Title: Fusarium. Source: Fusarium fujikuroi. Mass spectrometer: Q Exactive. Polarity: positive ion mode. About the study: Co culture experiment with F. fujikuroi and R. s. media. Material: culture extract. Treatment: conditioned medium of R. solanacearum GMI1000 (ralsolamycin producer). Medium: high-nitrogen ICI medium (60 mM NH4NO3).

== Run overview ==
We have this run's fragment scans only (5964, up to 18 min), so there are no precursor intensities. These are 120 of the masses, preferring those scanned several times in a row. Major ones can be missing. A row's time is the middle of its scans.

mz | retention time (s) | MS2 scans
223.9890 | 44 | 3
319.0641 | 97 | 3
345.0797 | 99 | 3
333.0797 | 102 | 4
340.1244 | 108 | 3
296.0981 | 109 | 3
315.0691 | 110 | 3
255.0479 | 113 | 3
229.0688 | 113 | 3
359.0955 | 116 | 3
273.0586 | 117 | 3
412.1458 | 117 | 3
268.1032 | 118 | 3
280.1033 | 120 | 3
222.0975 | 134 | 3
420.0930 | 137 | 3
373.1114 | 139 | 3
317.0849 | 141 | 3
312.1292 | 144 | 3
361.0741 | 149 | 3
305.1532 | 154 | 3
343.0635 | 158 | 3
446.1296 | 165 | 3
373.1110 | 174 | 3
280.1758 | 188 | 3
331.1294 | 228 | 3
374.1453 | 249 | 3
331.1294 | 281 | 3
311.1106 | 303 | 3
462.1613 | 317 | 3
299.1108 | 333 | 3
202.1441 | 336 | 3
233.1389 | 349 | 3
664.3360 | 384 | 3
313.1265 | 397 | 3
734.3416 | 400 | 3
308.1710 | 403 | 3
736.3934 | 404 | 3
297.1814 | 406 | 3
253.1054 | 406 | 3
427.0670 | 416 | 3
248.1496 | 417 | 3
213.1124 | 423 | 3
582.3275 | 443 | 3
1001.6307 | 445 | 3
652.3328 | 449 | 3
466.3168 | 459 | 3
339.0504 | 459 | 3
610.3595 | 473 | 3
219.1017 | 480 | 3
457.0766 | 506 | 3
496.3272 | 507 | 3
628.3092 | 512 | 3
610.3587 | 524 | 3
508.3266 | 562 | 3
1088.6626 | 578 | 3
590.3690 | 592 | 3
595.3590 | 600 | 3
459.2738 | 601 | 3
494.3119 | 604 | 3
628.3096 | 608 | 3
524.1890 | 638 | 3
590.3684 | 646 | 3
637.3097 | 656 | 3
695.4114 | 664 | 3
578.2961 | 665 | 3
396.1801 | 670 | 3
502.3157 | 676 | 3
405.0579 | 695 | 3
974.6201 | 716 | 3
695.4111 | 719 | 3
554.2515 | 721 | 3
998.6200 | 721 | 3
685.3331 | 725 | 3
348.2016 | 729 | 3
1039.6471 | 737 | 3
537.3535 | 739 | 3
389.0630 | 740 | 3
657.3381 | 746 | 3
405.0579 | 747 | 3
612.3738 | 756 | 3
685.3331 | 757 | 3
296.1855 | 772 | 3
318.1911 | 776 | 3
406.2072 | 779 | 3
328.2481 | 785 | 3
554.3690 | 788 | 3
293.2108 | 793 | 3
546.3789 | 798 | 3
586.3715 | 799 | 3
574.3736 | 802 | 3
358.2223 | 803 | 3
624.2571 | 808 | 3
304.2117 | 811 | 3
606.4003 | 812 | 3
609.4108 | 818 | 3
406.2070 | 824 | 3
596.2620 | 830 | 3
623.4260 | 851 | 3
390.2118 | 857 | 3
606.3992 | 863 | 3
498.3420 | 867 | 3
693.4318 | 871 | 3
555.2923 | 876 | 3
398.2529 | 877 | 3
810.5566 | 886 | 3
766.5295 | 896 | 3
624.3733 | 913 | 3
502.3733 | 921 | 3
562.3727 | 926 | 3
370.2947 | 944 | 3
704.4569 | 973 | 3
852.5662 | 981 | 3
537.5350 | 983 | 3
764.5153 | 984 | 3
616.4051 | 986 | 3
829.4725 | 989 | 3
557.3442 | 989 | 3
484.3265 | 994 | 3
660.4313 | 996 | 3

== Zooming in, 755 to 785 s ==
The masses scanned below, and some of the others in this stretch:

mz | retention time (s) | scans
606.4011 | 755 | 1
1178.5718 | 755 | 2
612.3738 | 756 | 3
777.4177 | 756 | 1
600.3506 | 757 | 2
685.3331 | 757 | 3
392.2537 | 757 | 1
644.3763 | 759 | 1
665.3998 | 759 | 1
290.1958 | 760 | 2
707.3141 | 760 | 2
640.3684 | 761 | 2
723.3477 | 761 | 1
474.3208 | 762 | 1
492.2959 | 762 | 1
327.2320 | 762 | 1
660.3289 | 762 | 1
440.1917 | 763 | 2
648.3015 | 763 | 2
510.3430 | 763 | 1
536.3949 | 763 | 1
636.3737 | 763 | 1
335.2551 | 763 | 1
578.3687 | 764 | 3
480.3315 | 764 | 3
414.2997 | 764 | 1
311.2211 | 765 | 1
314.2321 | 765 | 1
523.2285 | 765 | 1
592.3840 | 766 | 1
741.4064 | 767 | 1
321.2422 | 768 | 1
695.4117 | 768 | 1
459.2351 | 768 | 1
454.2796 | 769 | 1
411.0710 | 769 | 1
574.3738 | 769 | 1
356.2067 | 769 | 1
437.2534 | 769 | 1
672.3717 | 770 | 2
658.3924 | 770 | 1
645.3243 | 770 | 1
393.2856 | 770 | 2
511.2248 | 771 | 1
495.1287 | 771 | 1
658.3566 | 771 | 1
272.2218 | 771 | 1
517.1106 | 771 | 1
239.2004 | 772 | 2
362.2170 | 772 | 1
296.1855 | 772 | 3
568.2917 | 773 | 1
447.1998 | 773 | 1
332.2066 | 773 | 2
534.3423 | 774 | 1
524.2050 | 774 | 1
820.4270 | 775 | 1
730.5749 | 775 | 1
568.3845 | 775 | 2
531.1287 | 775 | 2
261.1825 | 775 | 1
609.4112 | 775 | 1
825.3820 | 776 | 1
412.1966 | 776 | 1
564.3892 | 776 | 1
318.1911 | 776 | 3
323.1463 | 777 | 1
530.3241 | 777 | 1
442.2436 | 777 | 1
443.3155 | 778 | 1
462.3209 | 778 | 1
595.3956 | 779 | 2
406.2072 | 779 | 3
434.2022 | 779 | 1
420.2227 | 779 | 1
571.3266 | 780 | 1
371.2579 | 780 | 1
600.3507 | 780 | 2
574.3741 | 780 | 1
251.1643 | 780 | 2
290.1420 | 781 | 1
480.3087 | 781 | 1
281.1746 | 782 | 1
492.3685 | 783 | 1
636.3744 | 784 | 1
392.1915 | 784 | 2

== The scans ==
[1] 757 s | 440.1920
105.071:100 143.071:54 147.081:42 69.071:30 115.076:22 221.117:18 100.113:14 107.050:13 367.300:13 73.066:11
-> Low-mass fragments fit 115.076 C6H11O2+, 107.050 C7H7O+, 105.071 C8H9+, 100.113 C6H14N+. Formula candidates: C21H30NO9+ 0.38. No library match.

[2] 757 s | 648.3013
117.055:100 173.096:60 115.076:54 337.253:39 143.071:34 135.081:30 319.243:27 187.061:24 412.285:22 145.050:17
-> Low-mass fragments fit 135.081 C9H11O+, 117.055 C5H9O3+, 115.076 C6H11O2+. Formula candidates: C28H51NNaO12S+ 0.31. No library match.

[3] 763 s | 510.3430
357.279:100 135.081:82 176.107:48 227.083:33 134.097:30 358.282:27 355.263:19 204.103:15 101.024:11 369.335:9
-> Composition C28H48NO7+; not identified further. Class: Steroids and steroid derivatives.
Assigned peaks:
357.279 = C24H37O2+
204.103 = C12H14NO2+
176.107 = C11H14NO+
135.081 = C9H11O+
101.024 = C4H5O3+

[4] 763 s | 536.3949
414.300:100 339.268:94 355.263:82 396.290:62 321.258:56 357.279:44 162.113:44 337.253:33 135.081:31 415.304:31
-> Likely formula C31H53NO6 ([M+H]+, ion C31H54NO6+). Class: Steroids and steroid derivatives.
Assigned peaks:
396.290 = C23H40O5+•
357.279 = C24H37O2+
162.113 = C7H16NO3+
135.081 = C9H11O+

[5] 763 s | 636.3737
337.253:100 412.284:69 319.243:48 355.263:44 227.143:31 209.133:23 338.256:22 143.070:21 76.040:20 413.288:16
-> Tentative composition C34H54NO10+.
Assigned peaks:
412.284 = C26H38NO3+
337.253 = C24H33O+
319.243 = C24H31+
227.143 = C16H19O+
209.133 = C16H17+
76.040 = C2H6NO2+

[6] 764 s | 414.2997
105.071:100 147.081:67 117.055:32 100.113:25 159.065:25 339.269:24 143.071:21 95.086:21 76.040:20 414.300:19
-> Composition C26H40NO3+; not identified further. Possibly formed in the source.
Assigned peaks:
414.300 = C26H40NO3+ precursor
339.269 = C24H35O+ loss of C2H5NO2
147.081 = C10H11O+
117.055 = C5H9O3+
105.071 = C8H9+
100.113 = C6H14N+
95.086 = C7H11+
76.040 = C2H6NO2+

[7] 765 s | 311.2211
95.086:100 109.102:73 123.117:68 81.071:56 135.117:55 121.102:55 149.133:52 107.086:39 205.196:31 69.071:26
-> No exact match. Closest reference: FA 18:2;O ([M+H-H2O]+ 279.2319), shifted by +31.9898 (+O2). That gives C18H31O4+. Most simply two more oxygens, position undetermined. The formula is firmer than the structure.
Assigned peaks:
149.133 = C11H17+
135.117 = C10H15+
123.117 = C9H15+
121.102 = C9H13+
109.102 = C8H13+
107.086 = C8H11+
95.086 = C7H11+
81.071 = C6H9+
69.071 = C5H9+

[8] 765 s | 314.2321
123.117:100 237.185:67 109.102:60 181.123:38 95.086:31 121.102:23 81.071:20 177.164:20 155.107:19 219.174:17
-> Likely formula C17H28O4 ([M+NH4]+, ion C17H32NO4+).
Assigned peaks:
237.185 = C15H25O2+ loss of C2H7NO2
219.174 = C15H23O+
181.123 = C11H17O2+
177.164 = C13H21+
155.107 = C9H15O2+
123.117 = C9H15+
121.102 = C9H13+
109.102 = C8H13+
95.086 = C7H11+
81.071 = C6H9+

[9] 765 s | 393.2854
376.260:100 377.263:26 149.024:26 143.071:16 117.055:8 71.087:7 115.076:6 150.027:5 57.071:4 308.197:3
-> Tentative composition C21H37N4O3+.
Candidates for C21H33N3O3 [M+NH4]+, with the chance of each:
CC(C)(C)C(=O)Nc1cc(NC(=O)C(C)(C)C)cc(NC(=O)C(C)(C)C)c1 25%
none of these 75%
Assigned peaks:
376.260 = C21H34N3O3+ loss of NH3
149.024 = C8H5O3+
117.055 = C5H9O3+
115.076 = C6H11O2+
71.087 = C5H11+

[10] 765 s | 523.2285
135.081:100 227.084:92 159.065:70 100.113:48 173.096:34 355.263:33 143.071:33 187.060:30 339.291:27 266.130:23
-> Low-mass fragments fit 135.081 C9H11O+, 100.113 C6H14N+. Formula candidates: C26H39N2O5S2+ 0.25. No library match.

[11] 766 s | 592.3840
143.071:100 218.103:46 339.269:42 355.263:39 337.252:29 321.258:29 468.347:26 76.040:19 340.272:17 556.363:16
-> Likely formula C33H53NO8 ([M+H]+, ion C33H54NO8+). Class: Steroids and steroid derivatives.
Assigned peaks:
556.363 = C33H50NO6+ loss of 2 H2O
468.347 = C27H48O6+•
355.263 = C24H35O2+
339.269 = C24H35O+
337.252 = C24H33O+
321.258 = C24H33+
218.103 = C9H16NO5+
76.040 = C2H6NO2+

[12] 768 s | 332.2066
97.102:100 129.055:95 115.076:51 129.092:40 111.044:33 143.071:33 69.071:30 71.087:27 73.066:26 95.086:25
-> Likely formula C16H26O6 ([M+NH4]+, ion C16H30NO6+).
Assigned peaks:
129.092 = C7H13O2+
129.055 = C6H9O3+
115.076 = C6H11O2+
111.044 = C6H7O2+
97.102 = C7H13+
95.086 = C7H11+
73.066 = C4H9O+
71.087 = C5H11+
69.071 = C5H9+

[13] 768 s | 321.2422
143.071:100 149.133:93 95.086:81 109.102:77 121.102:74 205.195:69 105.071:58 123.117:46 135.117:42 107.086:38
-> Composition C20H33O3+; not identified further.
Assigned peaks:
205.195 = C15H25+
149.133 = C11H17+
135.117 = C10H15+
123.117 = C9H15+
121.102 = C9H13+
109.102 = C8H13+
107.086 = C8H11+
105.071 = C8H9+
95.086 = C7H11+

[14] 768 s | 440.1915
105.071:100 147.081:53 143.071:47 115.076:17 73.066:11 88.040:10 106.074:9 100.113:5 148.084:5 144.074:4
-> Formula candidates: C21H30NO9+ 0.78. Assuming C21H30NO9+: fragment formulas: 147.081 C10H11O+, 115.076 C6H11O2+, 105.071 C8H9+, 73.066 C4H9O+. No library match.

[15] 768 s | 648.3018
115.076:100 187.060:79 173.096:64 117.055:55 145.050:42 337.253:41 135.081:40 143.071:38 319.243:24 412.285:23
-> Low-mass fragments fit 135.081 C9H11O+, 117.055 C5H9O3+, 115.076 C6H11O2+. Formula candidates: C28H51NNaO12S+ 0.25. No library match.

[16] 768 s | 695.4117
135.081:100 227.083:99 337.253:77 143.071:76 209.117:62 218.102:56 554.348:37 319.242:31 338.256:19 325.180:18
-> Low-mass fragments fit 135.081 C9H11O+. Formula: undetermined. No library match.

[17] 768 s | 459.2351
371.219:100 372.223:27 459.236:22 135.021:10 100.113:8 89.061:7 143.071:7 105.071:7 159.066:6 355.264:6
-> Likely formula C24H36O7 ([M+Na]+, ion C24H36NaO7+).
Assigned peaks:
459.236 = C24H36NaO7+ precursor
371.219 = C21H32NaO4+ loss of C3H4O3
159.066 = C7H11O4+
105.071 = C8H9+

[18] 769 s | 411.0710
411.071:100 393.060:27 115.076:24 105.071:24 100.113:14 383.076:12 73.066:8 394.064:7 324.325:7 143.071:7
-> Tentative composition C21H15O9+.

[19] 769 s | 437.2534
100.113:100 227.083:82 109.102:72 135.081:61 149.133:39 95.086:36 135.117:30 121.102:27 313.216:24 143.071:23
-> Comes out with scan 17, and together they fit one molecule, C24H36O7, as [M+Na]+ there and [M+H]+ here. The ion is then C24H37O7+.
Assigned peaks:
313.216 = C21H29O2+
149.133 = C11H17+
135.117 = C10H15+
135.081 = C9H11O+
121.102 = C9H13+
109.102 = C8H13+
95.086 = C7H11+

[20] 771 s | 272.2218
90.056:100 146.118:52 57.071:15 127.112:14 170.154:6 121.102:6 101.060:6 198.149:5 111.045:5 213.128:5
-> Likely formula C15H29NO3 ([M+H]+, ion C15H30NO3+). Class: Carboxylic acids and derivatives.
Assigned peaks:
198.149 = C11H20NO2+ loss of C4H10O
170.154 = C10H20NO+
146.118 = C7H16NO2+
127.112 = C8H15O+
121.102 = C9H13+
111.045 = C6H7O2+
101.060 = C5H9O2+
90.056 = C3H8NO2+
57.071 = C4H9+

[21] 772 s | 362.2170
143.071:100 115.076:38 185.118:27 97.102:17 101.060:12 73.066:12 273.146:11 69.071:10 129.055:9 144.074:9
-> Likely formula C17H28O7 ([M+NH4]+, ion C17H32NO7+).
Assigned peaks:
185.118 = C10H17O3+
129.055 = C6H9O3+
115.076 = C6H11O2+
101.060 = C5H9O2+
97.102 = C7H13+
73.066 = C4H9O+
69.071 = C5H9+

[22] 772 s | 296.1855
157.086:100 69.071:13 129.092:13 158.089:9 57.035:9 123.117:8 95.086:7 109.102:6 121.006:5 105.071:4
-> Likely formula C16H22O4 ([M+NH4]+, ion C16H26NO4+).
Assigned peaks:
157.086 = C8H13O3+
129.092 = C7H13O2+
123.117 = C9H15+
109.102 = C8H13+
105.071 = C8H9+
95.086 = C7H11+
69.071 = C5H9+
57.035 = C3H5O+

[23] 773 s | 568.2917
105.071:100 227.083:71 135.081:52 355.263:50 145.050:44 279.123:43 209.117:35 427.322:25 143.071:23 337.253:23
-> Low-mass fragments fit 135.081 C9H11O+, 105.071 C8H9+. Formula candidates: C29H46NO8S+ 0.09. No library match.

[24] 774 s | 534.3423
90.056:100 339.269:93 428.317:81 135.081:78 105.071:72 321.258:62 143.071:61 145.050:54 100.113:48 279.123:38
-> Composition C30H48NO7+; not identified further. Class: Steroids and steroid derivatives.
Assigned peaks:
428.317 = C27H42NO3+
339.269 = C24H35O+
321.258 = C24H33+
279.123 = C15H19O5+
145.050 = C6H9O4+
135.081 = C9H11O+
105.071 = C8H9+
100.113 = C6H14N+
90.056 = C3H8NO2+

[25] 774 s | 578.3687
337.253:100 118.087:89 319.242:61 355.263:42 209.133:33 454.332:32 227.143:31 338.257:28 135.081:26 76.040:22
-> Likely formula C32H51NO8 ([M+H]+, ion C32H52NO8+).
Assigned peaks:
454.332 = C29H44NO3+
355.263 = C24H35O2+
337.253 = C24H33O+
227.143 = C16H19O+
209.133 = C16H17+
135.081 = C9H11O+
118.087 = C5H12NO2+
76.040 = C2H6NO2+

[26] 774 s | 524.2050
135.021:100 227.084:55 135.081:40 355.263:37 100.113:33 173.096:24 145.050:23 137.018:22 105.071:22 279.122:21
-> Low-mass fragments fit 135.081 C9H11O+, 105.071 C8H9+, 100.113 C6H14N+. Formula: undetermined. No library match.

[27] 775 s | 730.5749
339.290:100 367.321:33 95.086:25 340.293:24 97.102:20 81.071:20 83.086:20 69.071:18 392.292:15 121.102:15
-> Composition C41H81NO7P+; not identified further. Class: Glycerophospholipids.
Assigned peaks:
392.292 = C20H43NO4P+
367.321 = C23H43O3+
339.290 = C21H39O3+
121.102 = C9H13+
97.102 = C7H13+
95.086 = C7H11+
83.086 = C6H11+
81.071 = C6H9+
69.071 = C5H9+

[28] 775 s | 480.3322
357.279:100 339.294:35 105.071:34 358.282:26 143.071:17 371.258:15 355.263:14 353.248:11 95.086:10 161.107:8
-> Tentative composition C27H46NO6+.
Assigned peaks:
357.279 = C24H37O2+
355.263 = C24H35O2+
353.248 = C24H33O2+
339.294 = C24H37N+•
105.071 = C8H9+
95.086 = C7H11+

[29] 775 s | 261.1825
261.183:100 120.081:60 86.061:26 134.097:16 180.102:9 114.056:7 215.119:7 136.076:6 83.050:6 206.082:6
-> Low-mass fragments fit 114.056 C5H8NO2+, 86.061 C4H8NO+, 83.050 C5H7O+. Formula: undetermined. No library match.

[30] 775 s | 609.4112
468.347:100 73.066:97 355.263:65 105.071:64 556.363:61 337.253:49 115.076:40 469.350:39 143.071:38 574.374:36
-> Likely formula C33H53NO8 ([M+NH4]+, ion C33H57N2O8+).
Candidates for C33H53NO8 [M+NH4]+, with the chance of each:
CC(CCC(=O)NCC(=O)O)C1CCC2C3CCC4CC(OC(=O)CCCCCC(=O)O)CCC4(C)C3CC(O)C12C (in silico) 5%
CC(CCC(=O)NCC(=O)O)C1CCC2C3C(O)CC4CC(OC(=O)CCCCCC(=O)O)CCC4(C)C3CCC12C (in silico) 5%
none of these 90%
Assigned peaks:
574.374 = C33H52NO7+ loss of H2O + NH3
556.363 = C33H50NO6+ loss of 2 H2O + NH3
468.347 = C30H46NO3+
355.263 = C24H35O2+
115.076 = C6H11O2+
105.071 = C8H9+
73.066 = C4H9O+

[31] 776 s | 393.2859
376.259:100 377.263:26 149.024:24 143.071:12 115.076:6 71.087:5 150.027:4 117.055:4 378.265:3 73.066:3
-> Tentative composition C21H37N4O3+.
Candidates for C21H33N3O3 [M+NH4]+, with the chance of each:
CC(C)(C)C(=O)Nc1cc(NC(=O)C(C)(C)C)cc(NC(=O)C(C)(C)C)c1 25%
none of these 75%
Assigned peaks:
376.259 = C21H34N3O3+ loss of NH3
149.024 = C8H5O3+
115.076 = C6H11O2+
71.087 = C5H11+

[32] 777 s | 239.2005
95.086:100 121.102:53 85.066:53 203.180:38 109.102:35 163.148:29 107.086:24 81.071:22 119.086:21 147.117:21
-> Likely formula C15H26O2 ([M+H]+, ion C15H27O2+). Class: Prenol lipids.
Assigned peaks:
203.180 = C15H23+ loss of 2 H2O
163.148 = C12H19+ loss of C3H8O2
121.102 = C9H13+
119.086 = C9H11+
109.102 = C8H13+
107.086 = C8H11+
95.086 = C7H11+
85.066 = C5H9O+
81.071 = C6H9+

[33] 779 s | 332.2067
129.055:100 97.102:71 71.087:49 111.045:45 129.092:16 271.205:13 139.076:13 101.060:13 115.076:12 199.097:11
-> Likely formula C16H26O6 ([M+NH4]+, ion C16H30NO6+).
Assigned peaks:
199.097 = C10H15O4+
139.076 = C8H11O2+
129.092 = C7H13O2+
129.055 = C6H9O3+
115.076 = C6H11O2+
111.045 = C6H7O2+
101.060 = C5H9O2+
97.102 = C7H13+
71.087 = C5H11+

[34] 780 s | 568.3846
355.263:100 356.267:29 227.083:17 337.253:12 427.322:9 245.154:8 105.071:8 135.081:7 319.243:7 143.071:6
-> Tentative composition C31H54NO8+. A better scan would help confirm this. Much of the strong signal is not assigned to this ion.

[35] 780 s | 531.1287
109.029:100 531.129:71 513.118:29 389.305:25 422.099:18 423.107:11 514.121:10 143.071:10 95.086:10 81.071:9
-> Low-mass fragments fit 109.029 C6H5O2+, 95.086 C7H11+, 81.071 C6H9+. Formula: undetermined. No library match.

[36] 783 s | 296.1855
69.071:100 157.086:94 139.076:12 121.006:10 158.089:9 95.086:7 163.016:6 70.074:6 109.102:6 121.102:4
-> Likely formula C16H22O4 ([M+NH4]+, ion C16H26NO4+).
Assigned peaks:
157.086 = C8H13O3+
139.076 = C8H11O2+
121.102 = C9H13+
109.102 = C8H13+
95.086 = C7H11+
69.071 = C5H9+

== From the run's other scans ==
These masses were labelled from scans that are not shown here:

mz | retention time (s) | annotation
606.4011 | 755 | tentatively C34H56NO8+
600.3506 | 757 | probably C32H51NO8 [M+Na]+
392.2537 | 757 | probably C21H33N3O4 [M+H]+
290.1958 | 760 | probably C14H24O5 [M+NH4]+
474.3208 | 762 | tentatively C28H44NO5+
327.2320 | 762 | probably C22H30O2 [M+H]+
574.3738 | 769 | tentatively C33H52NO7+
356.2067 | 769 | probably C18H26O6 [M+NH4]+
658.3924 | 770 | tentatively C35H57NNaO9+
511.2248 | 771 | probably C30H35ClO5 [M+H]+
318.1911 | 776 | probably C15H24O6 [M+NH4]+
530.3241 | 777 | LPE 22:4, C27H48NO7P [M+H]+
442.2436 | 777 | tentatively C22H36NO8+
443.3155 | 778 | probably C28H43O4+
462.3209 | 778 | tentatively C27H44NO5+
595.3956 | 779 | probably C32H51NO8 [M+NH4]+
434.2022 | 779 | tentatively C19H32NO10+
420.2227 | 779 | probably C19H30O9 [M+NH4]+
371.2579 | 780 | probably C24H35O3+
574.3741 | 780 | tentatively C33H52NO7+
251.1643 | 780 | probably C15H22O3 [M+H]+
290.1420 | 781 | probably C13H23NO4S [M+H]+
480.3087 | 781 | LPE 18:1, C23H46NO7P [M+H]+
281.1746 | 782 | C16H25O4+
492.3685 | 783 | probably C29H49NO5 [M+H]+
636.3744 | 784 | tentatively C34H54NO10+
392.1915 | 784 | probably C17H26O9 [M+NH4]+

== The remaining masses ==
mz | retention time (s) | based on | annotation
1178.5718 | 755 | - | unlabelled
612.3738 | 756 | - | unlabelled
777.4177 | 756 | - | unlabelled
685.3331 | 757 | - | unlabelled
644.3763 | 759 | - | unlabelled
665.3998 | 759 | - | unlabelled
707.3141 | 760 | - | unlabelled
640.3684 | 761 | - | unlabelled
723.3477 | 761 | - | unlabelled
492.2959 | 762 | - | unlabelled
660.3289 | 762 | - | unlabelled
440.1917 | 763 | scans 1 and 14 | unlabelled
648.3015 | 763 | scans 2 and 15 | unlabelled
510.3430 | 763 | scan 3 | C28H48NO7+
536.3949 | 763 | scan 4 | probably C31H53NO6 [M+H]+
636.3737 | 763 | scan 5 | tentatively C34H54NO10+
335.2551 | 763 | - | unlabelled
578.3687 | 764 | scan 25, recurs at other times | probably C32H51NO8 [M+H]+ (perhaps background, or a peak's tail)
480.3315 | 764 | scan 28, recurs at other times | tentatively C27H46NO6+ (perhaps background, or a peak's tail)
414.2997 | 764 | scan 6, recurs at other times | C26H40NO3+ (perhaps background, or a peak's tail)
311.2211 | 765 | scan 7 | C18H31O4+
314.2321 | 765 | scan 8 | probably C17H28O4 [M+NH4]+
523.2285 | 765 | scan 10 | unlabelled
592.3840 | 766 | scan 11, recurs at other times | probably C33H53NO8 [M+H]+ (perhaps background, or a peak's tail)
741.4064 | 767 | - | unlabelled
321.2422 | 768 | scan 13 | C20H33O3+
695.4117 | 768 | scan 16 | unlabelled
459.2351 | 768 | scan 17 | probably C24H36O7 [M+Na]+
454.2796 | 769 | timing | probably [M+NH4]+ of the molecule that gives 459.2351 (C24H36O7)
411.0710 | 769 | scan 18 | tentatively C21H15O9+
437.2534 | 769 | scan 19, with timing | probably [M+H]+ of the molecule that gives 459.2351 (C24H36O7)
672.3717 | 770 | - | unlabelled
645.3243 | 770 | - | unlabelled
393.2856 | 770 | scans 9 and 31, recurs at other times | tentatively C21H37N4O3+ (perhaps background, or a peak's tail)
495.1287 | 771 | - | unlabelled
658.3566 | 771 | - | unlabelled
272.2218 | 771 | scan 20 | probably C15H29NO3 [M+H]+
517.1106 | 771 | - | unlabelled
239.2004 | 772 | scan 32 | probably C15H26O2 [M+H]+
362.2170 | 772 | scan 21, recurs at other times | probably C17H28O7 [M+NH4]+ (perhaps background, or a peak's tail)
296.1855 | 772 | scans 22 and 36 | probably C16H22O4 [M+NH4]+
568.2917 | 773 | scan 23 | unlabelled
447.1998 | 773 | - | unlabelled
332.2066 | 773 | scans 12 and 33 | probably C16H26O6 [M+NH4]+
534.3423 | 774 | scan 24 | C30H48NO7+
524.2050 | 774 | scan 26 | unlabelled
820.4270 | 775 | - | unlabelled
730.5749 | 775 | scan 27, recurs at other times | C41H81NO7P+ (perhaps background, or a peak's tail)
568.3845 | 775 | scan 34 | tentatively C31H54NO8+ (the spectrum may be mixed)
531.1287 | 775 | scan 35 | unlabelled
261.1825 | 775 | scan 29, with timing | probably [M+Na]+ of the molecule that gives 239.2004 (C15H26O2)
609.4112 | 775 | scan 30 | probably C33H53NO8 [M+NH4]+
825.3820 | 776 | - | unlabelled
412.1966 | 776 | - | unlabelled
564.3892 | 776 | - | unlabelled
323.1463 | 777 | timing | probably [M+Na]+ of the molecule that gives 318.1911 (C15H24O6)
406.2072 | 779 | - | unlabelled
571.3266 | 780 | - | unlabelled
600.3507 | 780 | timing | probably [M+Na]+ of the molecule that gives 595.3956 (C32H51NO8)

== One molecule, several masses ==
- At 768 s, 3 masses probably come from one molecule, C24H36O7: 459.2351 [M+Na]+, 437.2534 [M+H]+ and 454.2796 [M+NH4]+.
- At 772 s, 2 masses probably come from one molecule, C15H26O2: 239.2004 [M+H]+ and 261.1825 [M+Na]+.
- At 776 s, 2 masses probably come from one molecule, C15H24O6: 318.1911 [M+NH4]+ and 323.1463 [M+Na]+.
- At 779 s, 2 masses probably come from one molecule, C32H51NO8: 595.3956 [M+NH4]+ and 600.3507 [M+Na]+.